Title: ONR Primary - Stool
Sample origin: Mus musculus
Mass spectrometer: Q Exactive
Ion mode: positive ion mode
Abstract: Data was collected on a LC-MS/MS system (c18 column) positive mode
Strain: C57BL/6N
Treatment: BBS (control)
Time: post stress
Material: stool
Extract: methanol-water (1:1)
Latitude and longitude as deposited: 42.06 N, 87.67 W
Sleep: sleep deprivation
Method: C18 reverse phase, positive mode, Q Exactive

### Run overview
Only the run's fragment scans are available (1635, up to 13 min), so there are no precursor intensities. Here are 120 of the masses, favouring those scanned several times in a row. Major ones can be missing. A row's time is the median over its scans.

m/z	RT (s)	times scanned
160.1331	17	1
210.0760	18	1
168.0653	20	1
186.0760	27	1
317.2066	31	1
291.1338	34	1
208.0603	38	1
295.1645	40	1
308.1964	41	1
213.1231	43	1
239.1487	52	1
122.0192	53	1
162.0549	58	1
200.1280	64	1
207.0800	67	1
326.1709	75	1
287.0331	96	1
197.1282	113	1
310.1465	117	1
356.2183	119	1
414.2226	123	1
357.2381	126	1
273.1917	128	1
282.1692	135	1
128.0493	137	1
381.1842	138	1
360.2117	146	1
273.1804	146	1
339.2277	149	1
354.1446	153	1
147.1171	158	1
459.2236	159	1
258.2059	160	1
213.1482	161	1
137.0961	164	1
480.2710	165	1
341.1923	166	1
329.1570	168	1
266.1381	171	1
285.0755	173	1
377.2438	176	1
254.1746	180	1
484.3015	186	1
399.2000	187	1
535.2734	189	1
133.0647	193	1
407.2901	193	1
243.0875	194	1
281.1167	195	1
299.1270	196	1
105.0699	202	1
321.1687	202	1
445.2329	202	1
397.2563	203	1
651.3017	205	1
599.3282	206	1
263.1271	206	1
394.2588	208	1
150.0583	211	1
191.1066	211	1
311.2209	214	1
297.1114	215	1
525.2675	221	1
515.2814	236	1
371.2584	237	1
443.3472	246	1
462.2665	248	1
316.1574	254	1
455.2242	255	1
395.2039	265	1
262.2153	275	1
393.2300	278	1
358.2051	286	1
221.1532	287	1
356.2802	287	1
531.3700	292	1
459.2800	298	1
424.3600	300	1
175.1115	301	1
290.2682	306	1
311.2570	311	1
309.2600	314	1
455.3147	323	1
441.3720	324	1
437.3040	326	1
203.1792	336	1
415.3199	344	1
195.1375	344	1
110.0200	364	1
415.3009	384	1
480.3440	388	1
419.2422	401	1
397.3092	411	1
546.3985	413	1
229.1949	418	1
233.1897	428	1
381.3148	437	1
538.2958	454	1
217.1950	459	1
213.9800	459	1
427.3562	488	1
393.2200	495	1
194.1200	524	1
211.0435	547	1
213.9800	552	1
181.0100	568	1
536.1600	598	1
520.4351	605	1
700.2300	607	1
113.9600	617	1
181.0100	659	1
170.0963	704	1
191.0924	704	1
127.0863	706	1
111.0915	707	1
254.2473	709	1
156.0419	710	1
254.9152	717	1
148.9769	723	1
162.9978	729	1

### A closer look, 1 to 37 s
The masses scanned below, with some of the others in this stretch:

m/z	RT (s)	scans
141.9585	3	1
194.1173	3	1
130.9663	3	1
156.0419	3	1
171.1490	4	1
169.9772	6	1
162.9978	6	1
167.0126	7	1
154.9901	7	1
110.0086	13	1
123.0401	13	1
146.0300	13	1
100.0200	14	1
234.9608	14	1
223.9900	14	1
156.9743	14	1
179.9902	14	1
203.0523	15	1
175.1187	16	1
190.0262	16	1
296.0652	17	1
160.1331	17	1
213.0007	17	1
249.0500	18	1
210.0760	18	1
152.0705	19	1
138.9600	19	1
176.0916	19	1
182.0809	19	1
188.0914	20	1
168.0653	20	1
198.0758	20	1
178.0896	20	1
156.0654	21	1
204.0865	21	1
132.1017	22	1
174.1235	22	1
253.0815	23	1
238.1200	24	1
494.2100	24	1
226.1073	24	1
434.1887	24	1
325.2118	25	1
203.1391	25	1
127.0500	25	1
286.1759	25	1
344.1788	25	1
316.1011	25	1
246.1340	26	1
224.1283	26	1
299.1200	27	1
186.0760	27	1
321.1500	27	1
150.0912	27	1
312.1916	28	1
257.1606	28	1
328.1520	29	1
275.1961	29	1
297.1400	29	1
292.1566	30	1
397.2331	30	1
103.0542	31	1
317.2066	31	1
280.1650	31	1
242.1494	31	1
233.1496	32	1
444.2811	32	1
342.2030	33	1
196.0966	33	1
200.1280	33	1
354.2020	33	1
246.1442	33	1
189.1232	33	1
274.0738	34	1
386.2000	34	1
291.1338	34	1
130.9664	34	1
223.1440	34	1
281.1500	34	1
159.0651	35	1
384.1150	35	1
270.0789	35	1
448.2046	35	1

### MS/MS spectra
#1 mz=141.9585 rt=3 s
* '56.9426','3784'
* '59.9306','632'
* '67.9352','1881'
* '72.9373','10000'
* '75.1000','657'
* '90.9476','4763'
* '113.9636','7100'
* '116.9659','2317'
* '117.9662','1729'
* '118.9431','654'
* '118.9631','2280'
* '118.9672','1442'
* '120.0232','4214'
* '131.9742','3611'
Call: Likely inorganic or metal-containing ion.

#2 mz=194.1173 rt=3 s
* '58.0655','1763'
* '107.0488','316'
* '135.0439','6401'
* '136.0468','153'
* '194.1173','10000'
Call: [M]+ of C11H16NO2; a weak lead is (4-carboxyphenyl)methyl-trimethylazanium, C[N+](C)(C)Cc1ccc(C(=O)O)cc1 or something close to it.
Chance of each structure for C11H16NO2 [M]+:
(4-carboxyphenyl)methyl-trimethylazanium, C[N+](C)(C)Cc1ccc(C(=O)O)cc1 (35%)
(3-carboxyphenyl)methyl-trimethylazanium, C[N+](C)(C)Cc1cccc(C(=O)O)c1 (6%)
none of these (59%)
Peaks:
194.1173 = C11H16NO2+ precursor
135.0439 = C8H7O2+
107.0488 = C7H7O+
58.0655 = C3H8N+

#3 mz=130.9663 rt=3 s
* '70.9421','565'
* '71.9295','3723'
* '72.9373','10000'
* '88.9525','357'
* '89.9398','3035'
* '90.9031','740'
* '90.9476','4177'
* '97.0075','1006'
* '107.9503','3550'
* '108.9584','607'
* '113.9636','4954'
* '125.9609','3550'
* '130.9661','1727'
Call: Likely inorganic or metal-containing ion.

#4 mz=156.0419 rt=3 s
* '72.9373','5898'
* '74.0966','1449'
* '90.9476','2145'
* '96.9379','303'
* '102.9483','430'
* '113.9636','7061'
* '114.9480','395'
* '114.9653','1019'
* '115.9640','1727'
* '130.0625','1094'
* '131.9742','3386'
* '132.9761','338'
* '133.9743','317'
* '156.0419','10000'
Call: Likely inorganic or metal-containing ion. This scan alone may not settle the call.

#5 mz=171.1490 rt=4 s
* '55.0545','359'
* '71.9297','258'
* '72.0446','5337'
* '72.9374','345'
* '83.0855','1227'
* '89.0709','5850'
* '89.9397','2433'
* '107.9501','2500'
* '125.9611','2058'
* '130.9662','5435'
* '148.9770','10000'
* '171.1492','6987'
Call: Tentative composition C9H19N2O+. Some main peaks are unassigned, so the spectrum may be mixed.

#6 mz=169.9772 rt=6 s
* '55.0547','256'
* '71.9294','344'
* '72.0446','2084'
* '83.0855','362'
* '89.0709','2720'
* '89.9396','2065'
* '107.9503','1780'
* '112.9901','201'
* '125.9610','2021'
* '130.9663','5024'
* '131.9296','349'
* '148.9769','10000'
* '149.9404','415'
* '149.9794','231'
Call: Likely inorganic or metal-containing ion.

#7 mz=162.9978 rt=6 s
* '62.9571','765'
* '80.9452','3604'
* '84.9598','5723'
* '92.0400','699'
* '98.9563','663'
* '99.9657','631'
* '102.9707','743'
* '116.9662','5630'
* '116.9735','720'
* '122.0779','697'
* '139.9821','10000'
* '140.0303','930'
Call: Likely inorganic or metal-containing ion.

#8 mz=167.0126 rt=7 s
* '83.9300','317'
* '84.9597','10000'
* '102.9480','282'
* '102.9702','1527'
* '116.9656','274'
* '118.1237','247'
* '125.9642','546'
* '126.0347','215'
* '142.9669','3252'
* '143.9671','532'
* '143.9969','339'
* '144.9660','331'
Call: Likely inorganic or metal-containing ion.

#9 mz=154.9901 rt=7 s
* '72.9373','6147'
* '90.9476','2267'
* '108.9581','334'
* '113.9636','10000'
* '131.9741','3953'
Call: Likely inorganic or metal-containing ion.

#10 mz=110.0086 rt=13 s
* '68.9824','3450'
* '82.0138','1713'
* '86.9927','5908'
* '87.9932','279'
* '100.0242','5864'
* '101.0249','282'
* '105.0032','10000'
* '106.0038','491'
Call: Reads as magnesium adduct ion (MgC3H4NO2+).

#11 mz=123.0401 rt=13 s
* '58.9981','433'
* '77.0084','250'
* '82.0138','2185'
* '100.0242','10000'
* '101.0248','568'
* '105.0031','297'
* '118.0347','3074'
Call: Reads as magnesium adduct ion (MgC4H7N2O+).

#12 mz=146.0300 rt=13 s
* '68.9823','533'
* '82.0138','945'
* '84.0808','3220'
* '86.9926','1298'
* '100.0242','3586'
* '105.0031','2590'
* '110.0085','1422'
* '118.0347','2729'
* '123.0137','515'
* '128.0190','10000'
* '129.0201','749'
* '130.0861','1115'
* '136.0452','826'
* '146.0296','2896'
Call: Reads as magnesium adduct ion (MgC3H8NO4+).

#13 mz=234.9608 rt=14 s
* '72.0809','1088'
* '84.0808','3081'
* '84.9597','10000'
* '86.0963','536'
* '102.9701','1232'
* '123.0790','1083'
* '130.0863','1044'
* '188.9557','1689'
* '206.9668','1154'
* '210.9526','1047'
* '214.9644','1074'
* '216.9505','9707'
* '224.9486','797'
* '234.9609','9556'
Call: Likely inorganic or metal-containing ion. This scan alone may not settle the call.

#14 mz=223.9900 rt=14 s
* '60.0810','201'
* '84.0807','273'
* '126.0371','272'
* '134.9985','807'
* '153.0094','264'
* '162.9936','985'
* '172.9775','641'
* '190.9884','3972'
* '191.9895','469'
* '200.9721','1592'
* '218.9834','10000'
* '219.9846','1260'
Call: Likely metal adduct ion.

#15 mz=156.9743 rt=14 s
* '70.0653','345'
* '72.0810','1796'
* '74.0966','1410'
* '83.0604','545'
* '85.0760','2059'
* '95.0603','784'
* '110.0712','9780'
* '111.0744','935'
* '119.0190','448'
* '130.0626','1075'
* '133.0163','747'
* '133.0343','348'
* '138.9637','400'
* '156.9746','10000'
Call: Tentative composition C3H2NaO6+. May be an in-source fragment.

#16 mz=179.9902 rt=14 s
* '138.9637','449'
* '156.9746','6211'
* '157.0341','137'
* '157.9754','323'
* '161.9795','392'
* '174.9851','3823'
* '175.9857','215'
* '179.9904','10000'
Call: Likely inorganic or metal-containing ion.

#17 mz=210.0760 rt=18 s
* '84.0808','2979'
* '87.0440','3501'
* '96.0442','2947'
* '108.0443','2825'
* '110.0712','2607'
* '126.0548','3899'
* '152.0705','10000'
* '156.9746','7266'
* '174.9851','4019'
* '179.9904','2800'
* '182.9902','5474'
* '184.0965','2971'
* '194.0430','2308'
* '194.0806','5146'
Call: Tentative composition C10H12NO4+. This scan alone may not settle the call.

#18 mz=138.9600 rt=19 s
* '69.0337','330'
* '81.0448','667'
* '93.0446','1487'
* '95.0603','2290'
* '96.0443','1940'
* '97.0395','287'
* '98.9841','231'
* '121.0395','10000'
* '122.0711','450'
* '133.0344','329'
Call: Unassigned.

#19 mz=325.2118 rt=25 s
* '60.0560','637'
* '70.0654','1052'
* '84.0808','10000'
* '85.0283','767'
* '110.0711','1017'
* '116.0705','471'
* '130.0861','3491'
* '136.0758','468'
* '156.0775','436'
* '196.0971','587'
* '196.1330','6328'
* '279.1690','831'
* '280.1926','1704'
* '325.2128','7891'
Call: Tentative composition C17H29N2O4+.
Peaks:
325.2128 = C17H29N2O4+ precursor
279.1690 = C15H23N2O3+
196.1330 = C11H18NO2+
196.0971 = C10H14NO3+
136.0758 = C8H10NO+
130.0861 = C6H12NO2+
116.0705 = C5H10NO2+
85.0283 = C4H5O2+
84.0808 = C5H10N+
70.0654 = C4H8N+

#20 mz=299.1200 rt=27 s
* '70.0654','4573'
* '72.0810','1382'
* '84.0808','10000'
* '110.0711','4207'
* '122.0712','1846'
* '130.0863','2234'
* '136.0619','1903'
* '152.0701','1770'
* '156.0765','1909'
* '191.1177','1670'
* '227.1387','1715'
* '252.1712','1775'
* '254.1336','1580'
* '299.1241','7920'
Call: By mass alone: 136.0619 C5H6N5+, 130.0863 C6H12NO2+, 84.0808 C5H10N+, 72.0810 C4H10N+, 70.0654 C4H8N+.

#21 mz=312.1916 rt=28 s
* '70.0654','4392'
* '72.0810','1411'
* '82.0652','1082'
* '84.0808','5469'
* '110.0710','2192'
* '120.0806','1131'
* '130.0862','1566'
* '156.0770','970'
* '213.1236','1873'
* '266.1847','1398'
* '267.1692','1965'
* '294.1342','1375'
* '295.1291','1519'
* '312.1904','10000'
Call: Ion C15H26N3O4+, likely [M+H]+ of C15H25N3O4; structure open.
Peaks:
312.1904 = C15H26N3O4+ precursor
267.1692 = C14H23N2O3+
213.1236 = C10H17N2O3+
156.0770 = C6H10N3O2+
130.0862 = C6H12NO2+
120.0806 = C8H10N+
110.0710 = C5H8N3+
84.0808 = C5H10N+
82.0652 = C5H8N+
72.0810 = C4H10N+
70.0654 = C4H8N+

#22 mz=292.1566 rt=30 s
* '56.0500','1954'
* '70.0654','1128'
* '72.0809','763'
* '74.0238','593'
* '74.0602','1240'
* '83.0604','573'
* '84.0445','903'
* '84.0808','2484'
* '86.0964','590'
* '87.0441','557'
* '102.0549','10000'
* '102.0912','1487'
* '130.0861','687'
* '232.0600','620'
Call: Formula candidates: C13H26NO4S+ 0.70. Top candidate: [M+H]+ of C13H25NO4S. If C13H26NO4S+: assigned ions: 130.0861 C6H12NO2+, 102.0912 C5H12NO+, 102.0549 C4H8NO2+, 87.0441 C4H7O2+, 86.0964 C5H12N+, 84.0808 C5H10N+, 84.0445 C4H6NO+, 74.0602 C3H8NO+, 74.0238 C2H4NO2+, 72.0809 C4H10N+, 70.0654 C4H8N+, 56.0500 C3H6N+.

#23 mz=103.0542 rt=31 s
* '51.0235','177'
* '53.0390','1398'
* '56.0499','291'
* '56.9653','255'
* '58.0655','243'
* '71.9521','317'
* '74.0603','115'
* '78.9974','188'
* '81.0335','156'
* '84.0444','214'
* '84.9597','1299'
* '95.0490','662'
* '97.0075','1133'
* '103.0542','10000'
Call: Composition C8H7+; not identified further. This ion alone may not settle the call.

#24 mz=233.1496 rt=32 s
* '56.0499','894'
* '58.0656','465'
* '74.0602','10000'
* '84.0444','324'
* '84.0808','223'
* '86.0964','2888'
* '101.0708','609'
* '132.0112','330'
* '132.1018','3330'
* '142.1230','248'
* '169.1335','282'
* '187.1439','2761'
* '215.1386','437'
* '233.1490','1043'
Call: Ion C10H21N2O4+, likely [M+H]+ of C10H20N2O4; structure open. Likely class: Carboxylic acids and derivatives.
Peaks:
233.1490 = C10H21N2O4+ precursor
215.1386 = C10H19N2O3+
187.1439 = C9H19N2O2+
132.1018 = C6H14NO2+
101.0708 = C4H9N2O+
86.0964 = C5H12N+
74.0602 = C3H8NO+
58.0656 = C3H8N+
56.0499 = C3H6N+

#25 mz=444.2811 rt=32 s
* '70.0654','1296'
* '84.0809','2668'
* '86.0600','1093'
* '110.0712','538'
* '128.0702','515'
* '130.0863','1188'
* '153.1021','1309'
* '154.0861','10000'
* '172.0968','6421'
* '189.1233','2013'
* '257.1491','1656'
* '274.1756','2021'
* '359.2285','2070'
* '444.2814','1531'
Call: By mass alone: 172.0968 C8H14NO3+, 154.0861 C8H12NO2+, 153.1021 C8H13N2O+, 130.0863 C6H12NO2+, 110.0712 C5H8N3+, 86.0600 C4H8NO+, 84.0809 C5H10N+, 70.0654 C4H8N+. Formula candidates: C20H38N5O6+ 0.21.

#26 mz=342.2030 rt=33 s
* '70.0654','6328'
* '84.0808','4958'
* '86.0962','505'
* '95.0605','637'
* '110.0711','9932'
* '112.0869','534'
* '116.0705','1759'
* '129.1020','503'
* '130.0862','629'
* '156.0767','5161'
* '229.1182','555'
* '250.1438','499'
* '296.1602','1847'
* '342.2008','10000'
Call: By mass alone: 156.0767 C6H10N3O2+, 130.0862 C6H12NO2+, 129.1020 C6H13N2O+, 116.0705 C5H10NO2+, 112.0869 C5H10N3+, 110.0711 C5H8N3+, 95.0605 C5H7N2+, 86.0962 C5H12N+, 84.0808 C5H10N+, 70.0654 C4H8N+.

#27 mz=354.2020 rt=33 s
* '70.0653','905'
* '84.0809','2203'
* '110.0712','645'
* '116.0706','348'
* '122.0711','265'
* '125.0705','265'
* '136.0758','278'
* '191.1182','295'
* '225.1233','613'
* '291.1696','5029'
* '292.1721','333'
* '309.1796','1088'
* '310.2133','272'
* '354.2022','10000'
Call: Tentative composition C17H28N3O5+.
Peaks:
354.2022 = C17H28N3O5+ precursor
310.2133 = C16H28N3O3+
309.1796 = C16H25N2O4+
291.1696 = C16H23N2O3+
225.1233 = C11H17N2O3+
191.1182 = C11H15N2O+
136.0758 = C8H10NO+
125.0705 = C6H9N2O+
122.0711 = C6H8N3+
116.0706 = C5H10NO2+
110.0712 = C5H8N3+
84.0809 = C5H10N+
70.0653 = C4H8N+

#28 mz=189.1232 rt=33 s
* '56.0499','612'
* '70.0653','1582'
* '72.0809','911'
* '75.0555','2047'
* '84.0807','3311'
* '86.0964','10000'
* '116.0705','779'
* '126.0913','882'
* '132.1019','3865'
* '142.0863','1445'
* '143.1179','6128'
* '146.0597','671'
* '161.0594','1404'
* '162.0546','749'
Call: [M+H]+ of C8H16N2O3. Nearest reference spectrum Gly-Ile, CCC(C)C(NC(=O)CN)C(=O)O; the fit is partial, so an isomer is as likely.
Peaks:
143.1179 = C7H15N2O+
132.1019 = C6H14NO2+
126.0913 = C7H12NO+
116.0705 = C5H10NO2+
86.0964 = C5H12N+
84.0807 = C5H10N+
75.0555 = C2H7N2O+
72.0809 = C4H10N+
70.0653 = C4H8N+
56.0499 = C3H6N+

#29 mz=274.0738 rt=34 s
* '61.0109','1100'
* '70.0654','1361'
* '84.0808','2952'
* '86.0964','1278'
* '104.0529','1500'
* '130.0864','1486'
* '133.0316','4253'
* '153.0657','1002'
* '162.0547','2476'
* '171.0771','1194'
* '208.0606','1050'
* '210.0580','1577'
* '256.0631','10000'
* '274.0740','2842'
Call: Ion C11H16NO5S+, likely [M+H]+ of C11H15NO5S; structure open.
Chance of each structure for C11H15NO5S [M+H]+:
CSCCC(NC(=O)c1ccc(CO)o1)C(=O)O (in silico) (16%)
none of these (84%)
Peaks:
274.0740 = C11H16NO5S+ precursor
256.0631 = C11H14NO4S+
210.0580 = C10H12NO2S+
208.0606 = C10H10NO4+
162.0547 = C9H8NO2+
133.0316 = C5H9O2S+
130.0864 = C6H12NO2+
104.0529 = C4H10NS+
86.0964 = C5H12N+
84.0808 = C5H10N+
70.0654 = C4H8N+
61.0109 = C2H5S+

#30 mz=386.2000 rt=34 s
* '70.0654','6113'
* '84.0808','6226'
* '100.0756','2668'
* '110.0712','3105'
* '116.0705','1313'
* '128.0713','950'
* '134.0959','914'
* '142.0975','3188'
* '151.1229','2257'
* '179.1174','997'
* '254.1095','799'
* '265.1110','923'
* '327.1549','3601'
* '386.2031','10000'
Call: By mass alone: 151.1229 C9H15N2+, 142.0975 C6H12N3O+, 134.0959 C9H12N+, 116.0705 C5H10NO2+, 110.0712 C5H8N3+, 100.0756 C5H10NO+, 84.0808 C5H10N+, 70.0654 C4H8N+.

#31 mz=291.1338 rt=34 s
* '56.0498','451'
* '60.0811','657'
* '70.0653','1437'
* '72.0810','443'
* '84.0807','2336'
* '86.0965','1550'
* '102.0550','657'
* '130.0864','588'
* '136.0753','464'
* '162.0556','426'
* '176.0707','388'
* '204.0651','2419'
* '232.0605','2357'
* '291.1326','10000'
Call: Tentative composition C15H19N2O4+.
Chance of each structure:
C[N+](C)(C)CC(=O)Oc1ccc2[nH]cc(CC(=O)O)c2c1 as [M]+ (in silico) (15%)
2-(butanoylamino)-3-(5-hydroxy-1H-indol-3-yl)propanoic acid, CCCC(=O)NC(Cc1c[nH]c2ccc(O)cc12)C(=O)O as [M+H]+ (5%)
none of these (80%)
Peaks:
291.1326 = C15H19N2O4+ precursor
232.0605 = C12H10NO4+
204.0651 = C11H10NO3+
176.0707 = C10H10NO2+
162.0556 = C9H8NO2+
136.0753 = C8H10NO+
130.0864 = C6H12NO2+
102.0550 = C4H8NO2+
86.0965 = C5H12N+
84.0807 = C5H10N+
72.0810 = C4H10N+
70.0653 = C4H8N+
60.0811 = C3H10N+
56.0498 = C3H6N+

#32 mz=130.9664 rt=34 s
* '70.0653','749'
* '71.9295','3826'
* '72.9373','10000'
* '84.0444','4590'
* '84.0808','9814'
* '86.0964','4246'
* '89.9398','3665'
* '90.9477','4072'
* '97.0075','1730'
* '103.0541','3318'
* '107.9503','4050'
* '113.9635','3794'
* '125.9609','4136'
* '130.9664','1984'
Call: Likely inorganic or metal-containing ion.

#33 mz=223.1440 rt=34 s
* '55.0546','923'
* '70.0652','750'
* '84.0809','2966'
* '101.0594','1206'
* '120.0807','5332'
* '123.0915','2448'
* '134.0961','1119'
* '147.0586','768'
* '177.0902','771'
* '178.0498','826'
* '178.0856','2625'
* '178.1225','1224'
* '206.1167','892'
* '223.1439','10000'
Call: Tentative composition C12H19N2O2+.
Peaks:
223.1439 = C12H19N2O2+ precursor
206.1167 = C12H16NO2+
178.1225 = C11H16NO+
178.0856 = C10H12NO2+
177.0902 = C11H13O2+
134.0961 = C9H12N+
123.0915 = C7H11N2+
120.0807 = C8H10N+
101.0594 = C5H9O2+
84.0809 = C5H10N+
70.0652 = C4H8N+
55.0546 = C4H7+

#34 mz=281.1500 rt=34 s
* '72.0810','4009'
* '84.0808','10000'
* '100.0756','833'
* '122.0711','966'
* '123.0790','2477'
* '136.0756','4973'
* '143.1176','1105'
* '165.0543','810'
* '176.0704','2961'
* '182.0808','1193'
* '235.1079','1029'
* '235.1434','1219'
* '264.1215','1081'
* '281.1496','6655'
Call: Composition C14H21N2O4+; not identified further. Likely class: Carboxylic acids and derivatives. This scan alone may not settle the call.
Peaks:
281.1496 = C14H21N2O4+ precursor
235.1434 = C13H19N2O2+
235.1079 = C12H15N2O3+
182.0808 = C9H12NO3+
176.0704 = C10H10NO2+
165.0543 = C9H9O3+
143.1176 = C7H15N2O+
136.0756 = C8H10NO+
100.0756 = C5H10NO+
84.0808 = C5H10N+
72.0810 = C4H10N+

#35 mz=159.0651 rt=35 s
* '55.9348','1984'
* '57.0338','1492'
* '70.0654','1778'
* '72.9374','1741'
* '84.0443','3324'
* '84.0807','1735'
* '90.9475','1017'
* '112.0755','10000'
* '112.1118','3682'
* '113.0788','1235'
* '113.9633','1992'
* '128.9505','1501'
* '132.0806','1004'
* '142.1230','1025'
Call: By mass alone: 84.0443 C4H6NO+, 57.0338 C3H5O+.

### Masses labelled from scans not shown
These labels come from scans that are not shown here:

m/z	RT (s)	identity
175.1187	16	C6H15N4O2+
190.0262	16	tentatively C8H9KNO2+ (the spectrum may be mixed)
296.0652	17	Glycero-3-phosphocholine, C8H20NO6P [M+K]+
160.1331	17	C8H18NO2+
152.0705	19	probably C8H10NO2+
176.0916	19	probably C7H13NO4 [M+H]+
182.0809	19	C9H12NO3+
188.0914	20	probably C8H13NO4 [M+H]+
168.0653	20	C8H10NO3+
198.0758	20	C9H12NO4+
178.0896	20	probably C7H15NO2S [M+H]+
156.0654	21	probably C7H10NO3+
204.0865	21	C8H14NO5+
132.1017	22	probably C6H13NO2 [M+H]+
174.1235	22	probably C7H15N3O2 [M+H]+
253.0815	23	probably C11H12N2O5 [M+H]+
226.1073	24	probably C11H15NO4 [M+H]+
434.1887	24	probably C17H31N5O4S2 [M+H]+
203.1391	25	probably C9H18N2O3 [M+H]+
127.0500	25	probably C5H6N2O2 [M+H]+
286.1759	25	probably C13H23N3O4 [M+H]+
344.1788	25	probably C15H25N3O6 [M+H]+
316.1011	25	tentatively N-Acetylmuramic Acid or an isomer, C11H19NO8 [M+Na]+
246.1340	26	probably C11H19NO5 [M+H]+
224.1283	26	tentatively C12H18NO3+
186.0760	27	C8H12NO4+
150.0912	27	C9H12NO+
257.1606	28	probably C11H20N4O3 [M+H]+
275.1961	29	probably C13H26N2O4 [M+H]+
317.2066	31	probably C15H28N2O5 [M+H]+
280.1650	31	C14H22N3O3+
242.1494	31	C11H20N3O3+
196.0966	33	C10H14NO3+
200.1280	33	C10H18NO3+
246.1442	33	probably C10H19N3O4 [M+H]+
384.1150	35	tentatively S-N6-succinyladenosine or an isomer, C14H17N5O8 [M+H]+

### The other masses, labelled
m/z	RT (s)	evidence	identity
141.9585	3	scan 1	probably an inorganic or metal-containing ion
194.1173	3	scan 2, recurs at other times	tentatively (4-carboxyphenyl)methyl-trimethylazanium or an isomer, C11H16NO2 [M]+, usually a lab contaminant (perhaps background, or a peak's tail)
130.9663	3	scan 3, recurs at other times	probably an inorganic or metal-containing ion (perhaps background, or a peak's tail)
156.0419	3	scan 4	probably an inorganic or metal-containing ion
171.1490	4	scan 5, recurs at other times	tentatively C9H19N2O+ (the spectrum may be mixed) (perhaps background, or a peak's tail)
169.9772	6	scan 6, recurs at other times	probably an inorganic or metal-containing ion (perhaps background, or a peak's tail)
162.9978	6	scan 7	probably an inorganic or metal-containing ion
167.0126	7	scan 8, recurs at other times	probably an inorganic or metal-containing ion (perhaps background, or a peak's tail)
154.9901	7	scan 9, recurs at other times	probably an inorganic or metal-containing ion (perhaps background, or a peak's tail)
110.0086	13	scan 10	probably a magnesium adduct ion
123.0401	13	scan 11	probably a magnesium adduct ion
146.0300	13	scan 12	probably a magnesium adduct ion
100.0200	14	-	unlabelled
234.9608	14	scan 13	probably an inorganic or metal-containing ion
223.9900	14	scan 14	probably a metal adduct ion
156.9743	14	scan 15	tentatively C3H2NaO6+
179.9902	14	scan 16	probably an inorganic or metal-containing ion
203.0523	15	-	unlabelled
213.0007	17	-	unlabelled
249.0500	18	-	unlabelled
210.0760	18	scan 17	tentatively C10H12NO4+
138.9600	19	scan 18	unlabelled
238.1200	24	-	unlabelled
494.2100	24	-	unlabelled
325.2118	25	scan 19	tentatively C17H29N2O4+
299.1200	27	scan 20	unlabelled
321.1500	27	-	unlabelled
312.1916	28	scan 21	probably C15H25N3O4 [M+H]+
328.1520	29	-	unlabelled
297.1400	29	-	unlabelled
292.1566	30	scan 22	unlabelled
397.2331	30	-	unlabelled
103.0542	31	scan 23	probably C8H7+
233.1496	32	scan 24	probably C10H20N2O4 [M+H]+
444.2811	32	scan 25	unlabelled
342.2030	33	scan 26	unlabelled
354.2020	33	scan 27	tentatively C17H28N3O5+
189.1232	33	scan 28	tentatively Gly-Ile or an isomer, C8H16N2O3 [M+H]+
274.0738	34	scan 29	probably C11H15NO5S [M+H]+
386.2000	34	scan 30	unlabelled
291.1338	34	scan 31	tentatively C15H19N2O4+
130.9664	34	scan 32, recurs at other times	probably an inorganic or metal-containing ion (perhaps background, or a peak's tail)
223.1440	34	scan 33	tentatively C12H19N2O2+
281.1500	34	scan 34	probably C14H21N2O4+
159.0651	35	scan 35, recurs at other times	unlabelled (perhaps background, or a peak's tail)
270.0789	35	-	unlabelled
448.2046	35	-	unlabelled